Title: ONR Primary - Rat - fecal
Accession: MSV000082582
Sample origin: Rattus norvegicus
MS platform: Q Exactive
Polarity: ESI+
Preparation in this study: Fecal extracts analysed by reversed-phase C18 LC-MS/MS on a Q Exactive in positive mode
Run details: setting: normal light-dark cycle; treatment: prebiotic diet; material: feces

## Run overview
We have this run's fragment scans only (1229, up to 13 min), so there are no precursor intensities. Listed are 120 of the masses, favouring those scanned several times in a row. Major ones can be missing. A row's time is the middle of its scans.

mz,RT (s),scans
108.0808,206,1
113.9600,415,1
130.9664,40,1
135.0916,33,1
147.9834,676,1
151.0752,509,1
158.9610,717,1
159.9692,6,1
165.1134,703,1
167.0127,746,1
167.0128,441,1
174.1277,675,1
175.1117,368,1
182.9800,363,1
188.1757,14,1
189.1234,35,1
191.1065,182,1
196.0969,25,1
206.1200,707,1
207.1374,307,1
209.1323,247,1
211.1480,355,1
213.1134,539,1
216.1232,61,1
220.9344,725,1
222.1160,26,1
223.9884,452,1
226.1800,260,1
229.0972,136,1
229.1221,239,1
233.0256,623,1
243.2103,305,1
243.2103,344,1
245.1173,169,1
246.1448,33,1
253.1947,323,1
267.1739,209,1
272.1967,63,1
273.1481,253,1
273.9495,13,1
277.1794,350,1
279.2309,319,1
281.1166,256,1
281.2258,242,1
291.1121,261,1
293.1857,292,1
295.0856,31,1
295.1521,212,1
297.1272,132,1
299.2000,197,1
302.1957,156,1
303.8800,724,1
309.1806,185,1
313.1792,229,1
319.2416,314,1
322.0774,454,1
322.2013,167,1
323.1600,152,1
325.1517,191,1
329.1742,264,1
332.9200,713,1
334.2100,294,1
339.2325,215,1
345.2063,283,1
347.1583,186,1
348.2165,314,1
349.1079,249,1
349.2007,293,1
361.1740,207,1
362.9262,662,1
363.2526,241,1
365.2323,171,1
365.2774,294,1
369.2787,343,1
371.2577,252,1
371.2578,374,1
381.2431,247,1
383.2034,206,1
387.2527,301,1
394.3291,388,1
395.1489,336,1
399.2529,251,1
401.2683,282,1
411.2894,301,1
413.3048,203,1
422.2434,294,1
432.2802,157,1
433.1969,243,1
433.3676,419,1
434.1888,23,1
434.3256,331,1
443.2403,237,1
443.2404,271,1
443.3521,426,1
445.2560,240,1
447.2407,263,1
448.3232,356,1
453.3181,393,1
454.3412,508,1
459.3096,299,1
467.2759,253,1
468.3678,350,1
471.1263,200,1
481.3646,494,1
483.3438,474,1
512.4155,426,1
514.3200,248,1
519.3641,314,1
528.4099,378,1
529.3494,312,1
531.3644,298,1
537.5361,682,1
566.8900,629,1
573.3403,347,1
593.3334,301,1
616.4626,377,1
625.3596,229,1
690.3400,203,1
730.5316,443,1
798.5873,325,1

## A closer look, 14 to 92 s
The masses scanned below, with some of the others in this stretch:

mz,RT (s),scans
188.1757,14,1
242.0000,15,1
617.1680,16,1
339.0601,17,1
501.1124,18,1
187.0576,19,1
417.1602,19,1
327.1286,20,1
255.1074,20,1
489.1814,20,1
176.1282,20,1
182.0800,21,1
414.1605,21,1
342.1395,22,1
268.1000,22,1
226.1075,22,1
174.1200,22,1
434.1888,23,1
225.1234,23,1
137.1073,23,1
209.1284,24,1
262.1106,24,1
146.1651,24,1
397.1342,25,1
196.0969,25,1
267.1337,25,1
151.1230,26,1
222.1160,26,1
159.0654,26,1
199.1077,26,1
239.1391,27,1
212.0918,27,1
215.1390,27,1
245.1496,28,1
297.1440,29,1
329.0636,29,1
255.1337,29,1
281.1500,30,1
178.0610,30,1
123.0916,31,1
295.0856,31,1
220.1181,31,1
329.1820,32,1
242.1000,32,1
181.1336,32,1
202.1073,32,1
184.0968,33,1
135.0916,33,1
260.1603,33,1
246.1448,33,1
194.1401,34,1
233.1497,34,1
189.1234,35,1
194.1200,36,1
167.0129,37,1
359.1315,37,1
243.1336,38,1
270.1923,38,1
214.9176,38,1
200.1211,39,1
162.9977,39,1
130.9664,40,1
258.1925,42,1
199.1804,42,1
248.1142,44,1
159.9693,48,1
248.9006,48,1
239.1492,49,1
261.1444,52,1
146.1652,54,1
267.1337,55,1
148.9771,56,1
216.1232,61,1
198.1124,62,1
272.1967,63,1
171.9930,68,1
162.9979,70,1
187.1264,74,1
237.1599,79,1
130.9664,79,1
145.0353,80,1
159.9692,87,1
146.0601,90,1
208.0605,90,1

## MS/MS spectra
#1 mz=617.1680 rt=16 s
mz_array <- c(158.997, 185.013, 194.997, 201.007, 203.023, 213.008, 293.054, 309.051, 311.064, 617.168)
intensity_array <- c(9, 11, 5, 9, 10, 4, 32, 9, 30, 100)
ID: Unassigned.

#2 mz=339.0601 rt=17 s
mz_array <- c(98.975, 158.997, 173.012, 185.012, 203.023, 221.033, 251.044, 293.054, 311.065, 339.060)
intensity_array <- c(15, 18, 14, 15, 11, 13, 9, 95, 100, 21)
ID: Reads as metal adduct ion.

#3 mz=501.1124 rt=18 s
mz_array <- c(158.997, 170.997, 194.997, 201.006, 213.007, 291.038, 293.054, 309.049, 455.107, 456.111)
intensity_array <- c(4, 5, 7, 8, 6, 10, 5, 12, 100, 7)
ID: Reads as metal adduct ion.

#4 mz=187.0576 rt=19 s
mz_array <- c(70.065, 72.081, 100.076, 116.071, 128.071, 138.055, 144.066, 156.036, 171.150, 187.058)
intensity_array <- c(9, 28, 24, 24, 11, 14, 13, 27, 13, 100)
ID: No confident match or formula.

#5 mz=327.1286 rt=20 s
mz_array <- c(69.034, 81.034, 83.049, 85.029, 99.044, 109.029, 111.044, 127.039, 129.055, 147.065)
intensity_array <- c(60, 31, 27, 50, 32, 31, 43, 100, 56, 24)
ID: Composition C12H23O10+; not identified further.
Candidates for C12H24O11 [M+H-H2O]+, with the chance of each: 0.28 maltitol, OCC(O)C(O)C(OC1OC(CO)C(O)C(O)C1O)C(O)CO; 0.03 alpha-Galf-(1->2)-Gal-OH, OCC(O)C(O)C(O)C(CO)OC1OC(C(O)CO)C(O)C1O; 0.69 other
Fragment ions: 147.065 C6H11O4+; 129.055 C6H9O3+; 127.039 C6H7O3+; 111.044 C6H7O2+; 109.029 C6H5O2+; 99.044 C5H7O2+; 85.029 C4H5O2+; 83.049 C5H7O+; 81.034 C5H5O+; 69.034 C4H5O+

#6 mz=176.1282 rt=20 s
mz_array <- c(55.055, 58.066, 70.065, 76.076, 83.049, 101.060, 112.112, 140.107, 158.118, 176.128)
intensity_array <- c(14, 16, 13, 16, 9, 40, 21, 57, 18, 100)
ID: [M+H]+ of C8H17NO3; best candidate, uncertain: 5-(2-hydroxypropylamino)pentanoic acid, CC(O)CNCCCCC(=O)O.
Candidates for C8H17NO3 [M+H]+, with the chance of each: 0.65 5-(2-hydroxypropylamino)pentanoic acid, CC(O)CNCCCCC(=O)O; 0.35 other
Fragment ions: 176.128 C8H18NO3+ (precursor); 158.118 C8H16NO2+; 140.107 C8H14NO+; 112.112 C7H14N+; 101.060 C5H9O2+; 83.049 C5H7O+; 76.076 C3H10NO+; 70.065 C4H8N+; 58.066 C3H8N+; 55.055 C4H7+

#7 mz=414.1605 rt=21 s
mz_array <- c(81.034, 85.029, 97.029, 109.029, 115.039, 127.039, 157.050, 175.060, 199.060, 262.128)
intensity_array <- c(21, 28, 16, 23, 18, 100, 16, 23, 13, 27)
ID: Composition C15H28NO12+; not identified further.
Fragment ions: 262.128 C11H20NO6+; 199.060 C9H11O5+; 175.060 C7H11O5+; 157.050 C7H9O4+; 127.039 C6H7O3+; 115.039 C5H7O3+; 109.029 C6H5O2+; 97.029 C5H5O2+; 85.029 C4H5O2+; 81.034 C5H5O+

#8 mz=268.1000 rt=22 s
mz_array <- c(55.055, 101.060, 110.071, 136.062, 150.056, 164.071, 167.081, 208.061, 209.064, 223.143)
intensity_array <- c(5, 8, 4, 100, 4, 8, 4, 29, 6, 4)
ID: By mass alone: 101.060 C5H9O2+.

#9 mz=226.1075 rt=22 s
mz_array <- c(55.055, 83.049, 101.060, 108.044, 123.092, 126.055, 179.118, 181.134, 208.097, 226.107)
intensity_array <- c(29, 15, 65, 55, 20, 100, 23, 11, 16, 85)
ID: C11H16NO4+; most likely C11H15NO4 as [M+H]+. No structure assigned.
Candidates for C11H15NO4 [M+H]+, with the chance of each: 0.24 5-(3-hydroxy-2-methyl-4-oxo-1-pyridinyl)pentanoic acid, Cc1c(O)c(=O)ccn1CCCCC(=O)O; 0.76 other
Fragment ions: 226.107 C11H16NO4+ (precursor); 208.097 C11H14NO3+; 126.055 C6H8NO2+; 108.044 C6H6NO+; 101.060 C5H9O2+; 83.049 C5H7O+; 55.055 C4H7+

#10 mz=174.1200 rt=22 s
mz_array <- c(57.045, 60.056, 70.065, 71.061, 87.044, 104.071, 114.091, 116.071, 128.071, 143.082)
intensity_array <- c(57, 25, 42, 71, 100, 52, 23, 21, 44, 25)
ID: Not annotated.

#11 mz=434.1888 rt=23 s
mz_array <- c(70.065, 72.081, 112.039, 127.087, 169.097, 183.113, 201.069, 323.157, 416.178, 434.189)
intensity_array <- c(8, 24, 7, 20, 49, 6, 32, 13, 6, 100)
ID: C17H32N5O4S2+; most likely C17H31N5O4S2 as [M+H]+. No structure assigned.
Fragment ions: 434.189 C17H32N5O4S2+ (precursor); 416.178 C17H30N5O3S2+; 323.157 C12H27N4O2S2+; 183.113 C9H15N2O2+; 169.097 C8H13N2O2+; 127.087 C6H11N2O+; 112.039 C5H6NO2+; 72.081 C4H10N+; 70.065 C4H8N+

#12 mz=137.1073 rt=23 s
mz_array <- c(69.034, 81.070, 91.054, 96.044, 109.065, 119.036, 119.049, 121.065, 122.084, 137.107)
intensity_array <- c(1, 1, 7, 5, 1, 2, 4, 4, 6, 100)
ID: C8H13N2+; most likely C8H12N2 as [M+H]+. No structure assigned.

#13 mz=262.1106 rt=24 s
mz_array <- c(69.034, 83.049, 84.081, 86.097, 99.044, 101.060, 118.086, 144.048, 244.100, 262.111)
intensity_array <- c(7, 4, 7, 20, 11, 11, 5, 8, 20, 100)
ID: Ion formula probably C11H20NO4S+.
Fragment ions: 262.111 C11H20NO4S+ (precursor); 244.100 C11H18NO3S+; 144.048 C6H10NOS+; 118.086 C5H12NO2+; 101.060 C5H9O2+; 99.044 C5H7O2+; 86.097 C5H12N+; 84.081 C5H10N+; 83.049 C5H7O+; 69.034 C4H5O+

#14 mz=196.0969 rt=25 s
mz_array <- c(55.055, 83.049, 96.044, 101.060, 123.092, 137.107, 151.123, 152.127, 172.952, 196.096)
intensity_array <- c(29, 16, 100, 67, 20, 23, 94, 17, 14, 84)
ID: C10H14NO3+; most likely C10H13NO3 as [M+H]+. No structure assigned.
Candidates for C10H13NO3 [M+H]+, with the chance of each: 0.10 5-(4-oxo-1-pyridinyl)pentanoic acid, O=C(O)CCCCn1ccc(=O)cc1; 0.90 other
Fragment ions: 196.096 C10H14NO3+ (precursor); 101.060 C5H9O2+; 96.044 C5H6NO+; 83.049 C5H7O+; 55.055 C4H7+

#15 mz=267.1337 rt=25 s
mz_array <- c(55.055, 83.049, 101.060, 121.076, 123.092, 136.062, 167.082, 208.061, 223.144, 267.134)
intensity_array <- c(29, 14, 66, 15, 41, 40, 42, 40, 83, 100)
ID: Ion formula probably C13H19N2O4+. This ion alone may not settle the call.
Fragment ions: 267.134 C13H19N2O4+ (precursor); 223.144 C12H19N2O2+; 208.061 C10H10NO4+; 167.082 C8H11N2O2+; 123.092 C7H11N2+; 121.076 C7H9N2+; 101.060 C5H9O2+; 83.049 C5H7O+; 55.055 C4H7+

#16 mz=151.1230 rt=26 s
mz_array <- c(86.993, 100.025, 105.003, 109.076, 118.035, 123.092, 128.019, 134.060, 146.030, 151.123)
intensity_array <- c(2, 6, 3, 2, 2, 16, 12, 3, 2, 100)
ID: Composition C9H15N2+; not identified further. This scan alone may not settle the call.

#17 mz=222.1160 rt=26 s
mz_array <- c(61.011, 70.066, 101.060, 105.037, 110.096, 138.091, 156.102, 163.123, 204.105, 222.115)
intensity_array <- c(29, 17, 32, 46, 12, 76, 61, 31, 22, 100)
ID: C9H20NO3S+; most likely C9H19NO3S as [M+H]+. No structure assigned.
Fragment ions: 222.115 C9H20NO3S+ (precursor); 204.105 C9H18NO2S+; 156.102 C8H14NO2+; 138.091 C8H12NO+; 110.096 C7H12N+; 105.037 C4H9OS+; 101.060 C5H9O2+; 70.066 C4H8N+; 61.011 C2H5S+

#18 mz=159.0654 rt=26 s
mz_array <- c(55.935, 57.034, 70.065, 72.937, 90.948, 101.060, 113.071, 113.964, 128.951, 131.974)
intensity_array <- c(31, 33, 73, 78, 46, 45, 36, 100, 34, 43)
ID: By mass alone: 113.071 C5H9N2O+, 101.060 C5H9O2+, 57.034 C3H5O+.

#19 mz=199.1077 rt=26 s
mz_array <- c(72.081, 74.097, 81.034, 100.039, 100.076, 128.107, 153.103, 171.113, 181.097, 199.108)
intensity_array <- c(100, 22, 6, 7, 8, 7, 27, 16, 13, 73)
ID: Composition C9H15N2O3+; not identified further.
Candidates, with the chance of each: 0.10 1-[(2S)-2-amino-3-methylbutanoyl]pyrrolidine-2,5-dione, CC(C)C(N)C(=O)N1C(=O)CCC1=O as [M+H]+; 0.03 2-[(2-acetamidoacetyl)amino]-3-methylbutanoic acid, CC(=O)NCC(=O)NC(C(=O)O)C(C)C as [M+H-H2O]+; 0.03 CC(=O)C1NC(=O)C(C(C)C)NC1=O as [M+H]+ (in silico); 0.84 other
Fragment ions: 199.108 C9H15N2O3+ (precursor); 181.097 C9H13N2O2+; 171.113 C8H15N2O2+; 153.103 C8H13N2O+; 128.107 C7H14NO+; 100.076 C5H10NO+; 100.039 C4H6NO2+; 81.034 C5H5O+; 74.097 C4H12N+; 72.081 C4H10N+

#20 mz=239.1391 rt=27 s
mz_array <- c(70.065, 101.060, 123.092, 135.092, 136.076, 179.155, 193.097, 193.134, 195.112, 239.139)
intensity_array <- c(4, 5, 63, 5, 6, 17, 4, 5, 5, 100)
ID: C12H19N2O3+; most likely C12H18N2O3 as [M+H]+. No structure assigned.
Candidates for C12H18N2O3 [M+H]+, with the chance of each: 0.37 NCCCNC(Cc1ccc(O)cc1)C(=O)O; 0.63 other
Fragment ions: 239.139 C12H19N2O3+ (precursor); 195.112 C10H15N2O2+; 193.134 C11H17N2O+; 193.097 C10H13N2O2+; 136.076 C8H10NO+; 135.092 C8H11N2+; 123.092 C7H11N2+; 101.060 C5H9O2+; 70.065 C4H8N+

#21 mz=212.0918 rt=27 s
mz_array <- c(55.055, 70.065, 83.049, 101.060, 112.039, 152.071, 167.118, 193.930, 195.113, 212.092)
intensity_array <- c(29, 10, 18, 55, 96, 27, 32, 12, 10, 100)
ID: C10H14NO4+; most likely C10H13NO4 as [M+H]+. No structure assigned.
Fragment ions: 212.092 C10H14NO4+ (precursor); 152.071 C8H10NO2+; 112.039 C5H6NO2+; 101.060 C5H9O2+; 83.049 C5H7O+; 70.065 C4H8N+; 55.055 C4H7+

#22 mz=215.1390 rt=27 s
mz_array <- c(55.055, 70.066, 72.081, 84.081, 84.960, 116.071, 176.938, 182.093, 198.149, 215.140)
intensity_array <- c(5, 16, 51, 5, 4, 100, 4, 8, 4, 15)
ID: Neutral formula C10H18N2O3 ([M+H]+); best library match Valylproline, SMILES CC(C)C(N)C(=O)N1CCCC1C(=O)O.
Fragment ions: 215.140 C10H19N2O3+ (precursor); 116.071 C5H10NO2+ from *N1CCCC1C(=O)O; 84.081 C5H10N+; 72.081 C4H10N+ valine immonium; 70.066 C4H8N+ pyrrolinium (proline/pyrrolidine immonium); 55.055 C4H7+

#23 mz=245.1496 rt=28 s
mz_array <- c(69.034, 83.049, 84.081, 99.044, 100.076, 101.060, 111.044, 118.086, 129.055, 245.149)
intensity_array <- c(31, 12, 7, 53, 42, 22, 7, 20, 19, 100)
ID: Composition C11H21N2O4+; not identified further.
Fragment ions: 245.149 C11H21N2O4+ (precursor); 129.055 C6H9O3+; 118.086 C5H12NO2+; 111.044 C6H7O2+; 101.060 C5H9O2+; 100.076 C5H10NO+; 99.044 C5H7O2+; 84.081 C5H10N+; 83.049 C5H7O+; 69.034 C4H5O+

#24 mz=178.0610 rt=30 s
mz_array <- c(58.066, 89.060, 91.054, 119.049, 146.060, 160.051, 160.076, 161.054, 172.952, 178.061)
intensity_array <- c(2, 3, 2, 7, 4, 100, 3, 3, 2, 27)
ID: Composition C8H8N3O2+; not identified further.
Fragment ions: 178.061 C8H8N3O2+ (precursor); 160.051 C8H6N3O+

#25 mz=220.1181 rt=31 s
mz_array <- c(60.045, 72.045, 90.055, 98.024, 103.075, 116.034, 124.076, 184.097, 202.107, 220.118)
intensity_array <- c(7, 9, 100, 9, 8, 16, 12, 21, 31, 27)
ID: C9H17NO5, seen as [M+H]+. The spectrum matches pantothenic acid, C(C)(C)(CO)C(O)C(=O)NCCC(=O)O (MSI level 2).
Fragment ions: 220.118 C9H18NO5+ (precursor); 202.107 C9H16NO4+; 184.097 C9H14NO3+; 124.076 C7H10NO+; 116.034 C4H6NO3+ from *C(=O)NCCC(=O)O; 103.075 C5H11O2+ from *C(O)C(C)(C)CO; 98.024 C4H4NO2+; 90.055 C3H8NO2+; 72.045 C3H6NO+

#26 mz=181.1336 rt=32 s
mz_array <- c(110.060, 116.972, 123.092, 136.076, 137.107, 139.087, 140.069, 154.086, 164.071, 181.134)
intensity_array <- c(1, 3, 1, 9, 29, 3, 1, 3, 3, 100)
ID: Composition C10H17N2O+; not identified further.
Fragment ions: 181.134 C10H17N2O+ (precursor); 139.087 C7H11N2O+; 137.107 C8H13N2+; 136.076 C8H10NO+

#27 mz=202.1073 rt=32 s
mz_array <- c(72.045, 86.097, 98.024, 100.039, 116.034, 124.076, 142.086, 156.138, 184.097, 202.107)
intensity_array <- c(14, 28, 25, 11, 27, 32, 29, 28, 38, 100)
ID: Elutes with scan 25, and together they fit one molecule, C9H17NO5, as [M+H]+ there and [M+H-H2O]+ here. The ion is then C9H16NO4+.
Fragment ions: 202.107 C9H16NO4+ (precursor); 184.097 C9H14NO3+; 142.086 C7H12NO2+; 124.076 C7H10NO+; 116.034 C4H6NO3+; 100.039 C4H6NO2+; 98.024 C4H4NO2+; 86.097 C5H12N+; 72.045 C3H6NO+

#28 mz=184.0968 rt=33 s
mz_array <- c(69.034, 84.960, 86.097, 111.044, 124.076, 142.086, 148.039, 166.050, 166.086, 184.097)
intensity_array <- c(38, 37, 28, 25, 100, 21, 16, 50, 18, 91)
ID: Comes out with scan 25, and the two masses fit one molecule, C9H17NO5, as [M+H]+ there and [M+H-2H2O]+ here. So this ion is probably C9H14NO3+.
Fragment ions: 184.097 C9H14NO3+ (precursor); 166.086 C9H12NO2+; 142.086 C7H12NO2+; 124.076 C7H10NO+; 111.044 C6H7O2+; 86.097 C5H12N+; 69.034 C4H5O+

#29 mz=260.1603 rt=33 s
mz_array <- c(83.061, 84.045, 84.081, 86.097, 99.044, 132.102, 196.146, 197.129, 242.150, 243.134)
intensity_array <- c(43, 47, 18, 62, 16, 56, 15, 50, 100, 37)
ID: C11H22N3O4+; most likely C11H21N3O4 as [M+H]+. No structure assigned.
Candidates for C11H21N3O4 [M+H]+, with the chance of each: 0.10 Gln-Ile, CCC(C)C(NC(=O)C(N)CCC(N)=O)C(=O)O; 0.06 Gln-Leu, CC(C)CC(NC(=O)C(N)CCC(N)=O)C(=O)O; 0.84 other
Fragment ions: 243.134 C11H19N2O4+; 242.150 C11H20N3O3+; 197.129 C10H17N2O2+; 132.102 C6H14NO2+; 99.044 C5H7O2+; 86.097 C5H12N+; 84.081 C5H10N+; 84.045 C4H6NO+; 83.061 C4H7N2+

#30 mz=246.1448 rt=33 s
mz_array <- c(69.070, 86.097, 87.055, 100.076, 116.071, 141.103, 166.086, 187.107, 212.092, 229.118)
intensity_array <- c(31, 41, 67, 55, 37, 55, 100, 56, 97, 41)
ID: C10H20N3O4+; most likely C10H19N3O4 as [M+H]+. No structure assigned.
Candidates for C10H19N3O4 [M+H]+, with the chance of each: 0.11 Asparaginyl-Isoleucine, CCC(C)C(NC(=O)C(N)CC(N)=O)C(=O)O; 0.05 Asn-Leu, CC(C)CC(NC(=O)C(N)CC(N)=O)C(=O)O; 0.84 other
Fragment ions: 229.118 C10H17N2O4+; 187.107 C8H15N2O3+; 166.086 C9H12NO2+; 141.103 C7H13N2O+; 116.071 C5H10NO2+; 100.076 C5H10NO+; 87.055 C3H7N2O+; 86.097 C5H12N+; 69.070 C5H9+

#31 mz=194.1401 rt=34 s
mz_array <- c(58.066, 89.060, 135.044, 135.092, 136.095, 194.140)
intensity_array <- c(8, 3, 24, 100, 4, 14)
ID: C9H16N5+; most likely C9H15N5 as [M+H]+. No structure assigned.
Fragment ions: 194.140 C9H16N5+ (precursor); 135.092 C8H11N2+; 58.066 C3H8N+

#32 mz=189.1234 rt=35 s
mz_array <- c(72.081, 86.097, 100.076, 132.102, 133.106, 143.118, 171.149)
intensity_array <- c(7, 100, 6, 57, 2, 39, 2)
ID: C8H17N2O3+; most likely C8H16N2O3 as [M+H]+. No structure assigned.
Candidates for C8H16N2O3 [M+H]+, with the chance of each: 0.15 Gly-Ile, CCC(C)C(NC(=O)CN)C(=O)O; 0.12 Gly-Leu, CC(C)CC(NC(=O)CN)C(=O)O; 0.73 other
Fragment ions: 143.118 C7H15N2O+; 132.102 C6H14NO2+; 100.076 C5H10NO+; 86.097 C5H12N+; 72.081 C4H10N+

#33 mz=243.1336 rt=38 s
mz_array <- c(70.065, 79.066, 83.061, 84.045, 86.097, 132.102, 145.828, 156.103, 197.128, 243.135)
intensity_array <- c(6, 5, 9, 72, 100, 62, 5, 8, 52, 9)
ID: Appears at about the same time as scan 29, and the two masses fit one molecule, C11H21N3O4, as [M+H]+ there and [M+H-NH3]+ here. That would make the ion C11H19N2O4+.
Fragment ions: 243.135 C11H19N2O4+ (precursor); 197.128 C10H17N2O2+; 156.103 C8H14NO2+; 132.102 C6H14NO2+; 86.097 C5H12N+; 84.045 C4H6NO+; 83.061 C4H7N2+; 70.065 C4H8N+

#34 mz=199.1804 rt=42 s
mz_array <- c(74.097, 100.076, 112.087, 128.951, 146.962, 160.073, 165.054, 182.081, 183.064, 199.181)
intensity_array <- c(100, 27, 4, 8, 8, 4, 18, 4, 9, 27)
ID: C11H23N2O+; most likely C11H22N2O as [M+H]+. No structure assigned. Class: Organic carbonic acids and derivatives.
Candidates for C11H22N2O [M+H]+, with the chance of each: 0.18 3-cyclohexyl-1,1-diethylurea, CCN(CC)C(=O)NC1CCCCC1; 0.82 other
Fragment ions: 199.181 C11H23N2O+ (precursor); 100.076 C5H10NO+; 74.097 C4H12N+

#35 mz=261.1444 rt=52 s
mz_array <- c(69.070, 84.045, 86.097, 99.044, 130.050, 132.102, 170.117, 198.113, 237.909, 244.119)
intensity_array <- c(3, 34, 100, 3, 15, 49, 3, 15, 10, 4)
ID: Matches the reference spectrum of gamma-Glutamylleucine. Formula C11H20N2O5, ion [M+H]+, structure CC(C)CC(N=C(O)CCC(N)C(=O)O)C(=O)O. No standard was run, so an isomer is possible.
Fragment ions: 244.119 C11H18NO5+; 198.113 C10H16NO3+; 170.117 C9H16NO2+; 132.102 C6H14NO2+; 130.050 C5H8NO3+; 86.097 C5H12N+; 84.045 C4H6NO+

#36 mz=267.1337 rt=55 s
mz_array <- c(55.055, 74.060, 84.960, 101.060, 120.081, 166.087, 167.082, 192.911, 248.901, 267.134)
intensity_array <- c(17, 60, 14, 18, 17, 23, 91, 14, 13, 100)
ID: C13H19N2O4+; most likely C13H18N2O4 as [M+H]+. No structure assigned.
Fragment ions: 267.134 C13H19N2O4+ (precursor); 167.082 C8H11N2O2+; 166.087 C9H12NO2+; 120.081 C8H10N+; 101.060 C5H9O2+; 74.060 C3H8NO+; 55.055 C4H7+

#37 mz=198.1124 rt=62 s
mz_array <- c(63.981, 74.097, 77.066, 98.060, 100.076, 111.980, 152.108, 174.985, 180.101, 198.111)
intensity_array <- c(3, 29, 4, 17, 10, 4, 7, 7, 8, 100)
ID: Composition C10H16NO3+; not identified further.
Fragment ions: 198.111 C10H16NO3+ (precursor); 180.101 C10H14NO2+; 152.108 C9H14NO+; 100.076 C5H10NO+; 98.060 C5H8NO+; 74.097 C4H12N+

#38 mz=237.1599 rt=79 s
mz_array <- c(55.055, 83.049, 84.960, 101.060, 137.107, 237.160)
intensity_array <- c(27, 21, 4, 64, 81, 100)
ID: Composition C13H21N2O2+; not identified further.
Fragment ions: 237.160 C13H21N2O2+ (precursor); 137.107 C8H13N2+; 101.060 C5H9O2+; 83.049 C5H7O+; 55.055 C4H7+

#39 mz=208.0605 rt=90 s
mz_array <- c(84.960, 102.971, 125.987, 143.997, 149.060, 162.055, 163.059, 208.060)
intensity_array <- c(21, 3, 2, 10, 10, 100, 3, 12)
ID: C10H10NO4+; most likely C10H9NO4 as [M+H]+. No structure assigned.
Fragment ions: 208.060 C10H10NO4+ (precursor); 162.055 C9H8NO2+; 149.060 C9H9O2+

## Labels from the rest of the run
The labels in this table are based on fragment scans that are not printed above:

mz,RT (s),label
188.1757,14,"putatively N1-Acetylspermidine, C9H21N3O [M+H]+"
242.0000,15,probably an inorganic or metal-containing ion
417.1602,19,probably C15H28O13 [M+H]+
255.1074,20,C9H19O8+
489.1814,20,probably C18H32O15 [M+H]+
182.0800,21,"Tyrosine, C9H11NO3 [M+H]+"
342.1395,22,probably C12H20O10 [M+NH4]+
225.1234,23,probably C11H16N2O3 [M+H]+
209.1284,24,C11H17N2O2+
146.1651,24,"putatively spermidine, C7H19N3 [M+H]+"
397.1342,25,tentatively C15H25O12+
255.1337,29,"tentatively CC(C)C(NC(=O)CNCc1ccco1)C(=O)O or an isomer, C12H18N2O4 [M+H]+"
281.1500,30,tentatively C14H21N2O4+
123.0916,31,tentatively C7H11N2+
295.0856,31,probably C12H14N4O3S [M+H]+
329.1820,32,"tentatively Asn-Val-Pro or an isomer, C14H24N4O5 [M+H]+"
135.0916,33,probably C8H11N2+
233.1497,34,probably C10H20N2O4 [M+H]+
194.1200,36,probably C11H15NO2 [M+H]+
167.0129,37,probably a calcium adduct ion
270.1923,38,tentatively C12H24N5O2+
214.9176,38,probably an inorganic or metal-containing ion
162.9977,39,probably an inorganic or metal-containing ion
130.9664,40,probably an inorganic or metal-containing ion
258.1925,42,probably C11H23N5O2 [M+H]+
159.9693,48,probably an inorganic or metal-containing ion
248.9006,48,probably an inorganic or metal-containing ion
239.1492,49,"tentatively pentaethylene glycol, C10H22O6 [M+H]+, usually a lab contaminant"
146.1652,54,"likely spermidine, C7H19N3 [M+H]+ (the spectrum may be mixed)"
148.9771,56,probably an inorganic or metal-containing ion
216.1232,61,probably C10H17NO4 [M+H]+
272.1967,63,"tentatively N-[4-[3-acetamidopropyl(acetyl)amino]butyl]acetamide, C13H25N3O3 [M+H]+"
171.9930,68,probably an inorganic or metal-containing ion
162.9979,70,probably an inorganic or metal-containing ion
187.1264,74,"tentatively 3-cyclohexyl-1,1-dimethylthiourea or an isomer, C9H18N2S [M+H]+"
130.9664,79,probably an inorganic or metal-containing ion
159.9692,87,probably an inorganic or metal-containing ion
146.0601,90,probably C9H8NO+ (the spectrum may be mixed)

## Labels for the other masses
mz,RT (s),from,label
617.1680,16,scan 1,unknown
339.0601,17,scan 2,probably a metal adduct ion
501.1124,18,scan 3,probably a metal adduct ion
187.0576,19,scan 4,unknown
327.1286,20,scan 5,C12H23O10+
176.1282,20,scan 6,"tentatively 5-(2-hydroxypropylamino)pentanoic acid, C8H17NO3 [M+H]+"
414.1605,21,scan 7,C15H28NO12+
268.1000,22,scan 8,unknown
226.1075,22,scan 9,probably C11H15NO4 [M+H]+
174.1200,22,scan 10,unknown
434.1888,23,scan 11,probably C17H31N5O4S2 [M+H]+
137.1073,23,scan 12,probably C8H12N2 [M+H]+
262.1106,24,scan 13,tentatively C11H20NO4S+
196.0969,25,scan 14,probably C10H13NO3 [M+H]+
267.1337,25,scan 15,tentatively C13H19N2O4+
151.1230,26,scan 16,probably C9H15N2+
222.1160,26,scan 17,probably C9H19NO3S [M+H]+
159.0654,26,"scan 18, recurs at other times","unknown (perhaps background, or a peak's tail)"
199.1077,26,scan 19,C9H15N2O3+
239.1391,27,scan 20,probably C12H18N2O3 [M+H]+
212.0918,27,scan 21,probably C10H13NO4 [M+H]+
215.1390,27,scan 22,"putatively Valylproline, C10H18N2O3 [M+H]+"
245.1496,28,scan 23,C11H21N2O4+
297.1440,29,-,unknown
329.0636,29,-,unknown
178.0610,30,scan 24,C8H8N3O2+
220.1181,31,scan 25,"putatively pantothenic acid, C9H17NO5 [M+H]+"
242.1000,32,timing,probably [M+Na]+ of the molecule that gives 220.1181 (putatively pantothenic acid)
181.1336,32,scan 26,C10H17N2O+
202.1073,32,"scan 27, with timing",probably [M+H-H2O]+ of the molecule that gives 220.1181 (putatively pantothenic acid)
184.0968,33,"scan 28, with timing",probably [M+H-2H2O]+ of the molecule that gives 220.1181 (putatively pantothenic acid)
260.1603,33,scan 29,probably C11H21N3O4 [M+H]+
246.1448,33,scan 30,probably C10H19N3O4 [M+H]+
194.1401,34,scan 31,probably C9H15N5 [M+H]+
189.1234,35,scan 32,probably C8H16N2O3 [M+H]+
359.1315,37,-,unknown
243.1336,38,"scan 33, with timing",probably [M+H-NH3]+ of the molecule that gives 260.1603 (C11H21N3O4)
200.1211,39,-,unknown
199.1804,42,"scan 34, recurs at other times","probably C11H22N2O [M+H]+ (perhaps background, or a peak's tail)"
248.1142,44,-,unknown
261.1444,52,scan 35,"putatively gamma-Glutamylleucine or an isomer, C11H20N2O5 [M+H]+"
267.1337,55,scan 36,probably C13H18N2O4 [M+H]+
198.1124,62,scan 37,C10H16NO3+
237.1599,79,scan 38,C13H21N2O2+
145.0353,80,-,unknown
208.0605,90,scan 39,probably C10H9NO4 [M+H]+

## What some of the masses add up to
- At 31 s, 4 masses probably come from one molecule, putatively pantothenic acid (C9H17NO5): 220.1181 [M+H]+, 242.1000 [M+Na]+, 202.1073 [M+H-H2O]+ and 184.0968 [M+H-2H2O]+.
- At 33 s, 2 masses probably come from one molecule, C11H21N3O4: 260.1603 [M+H]+ and 243.1336 [M+H-NH3]+.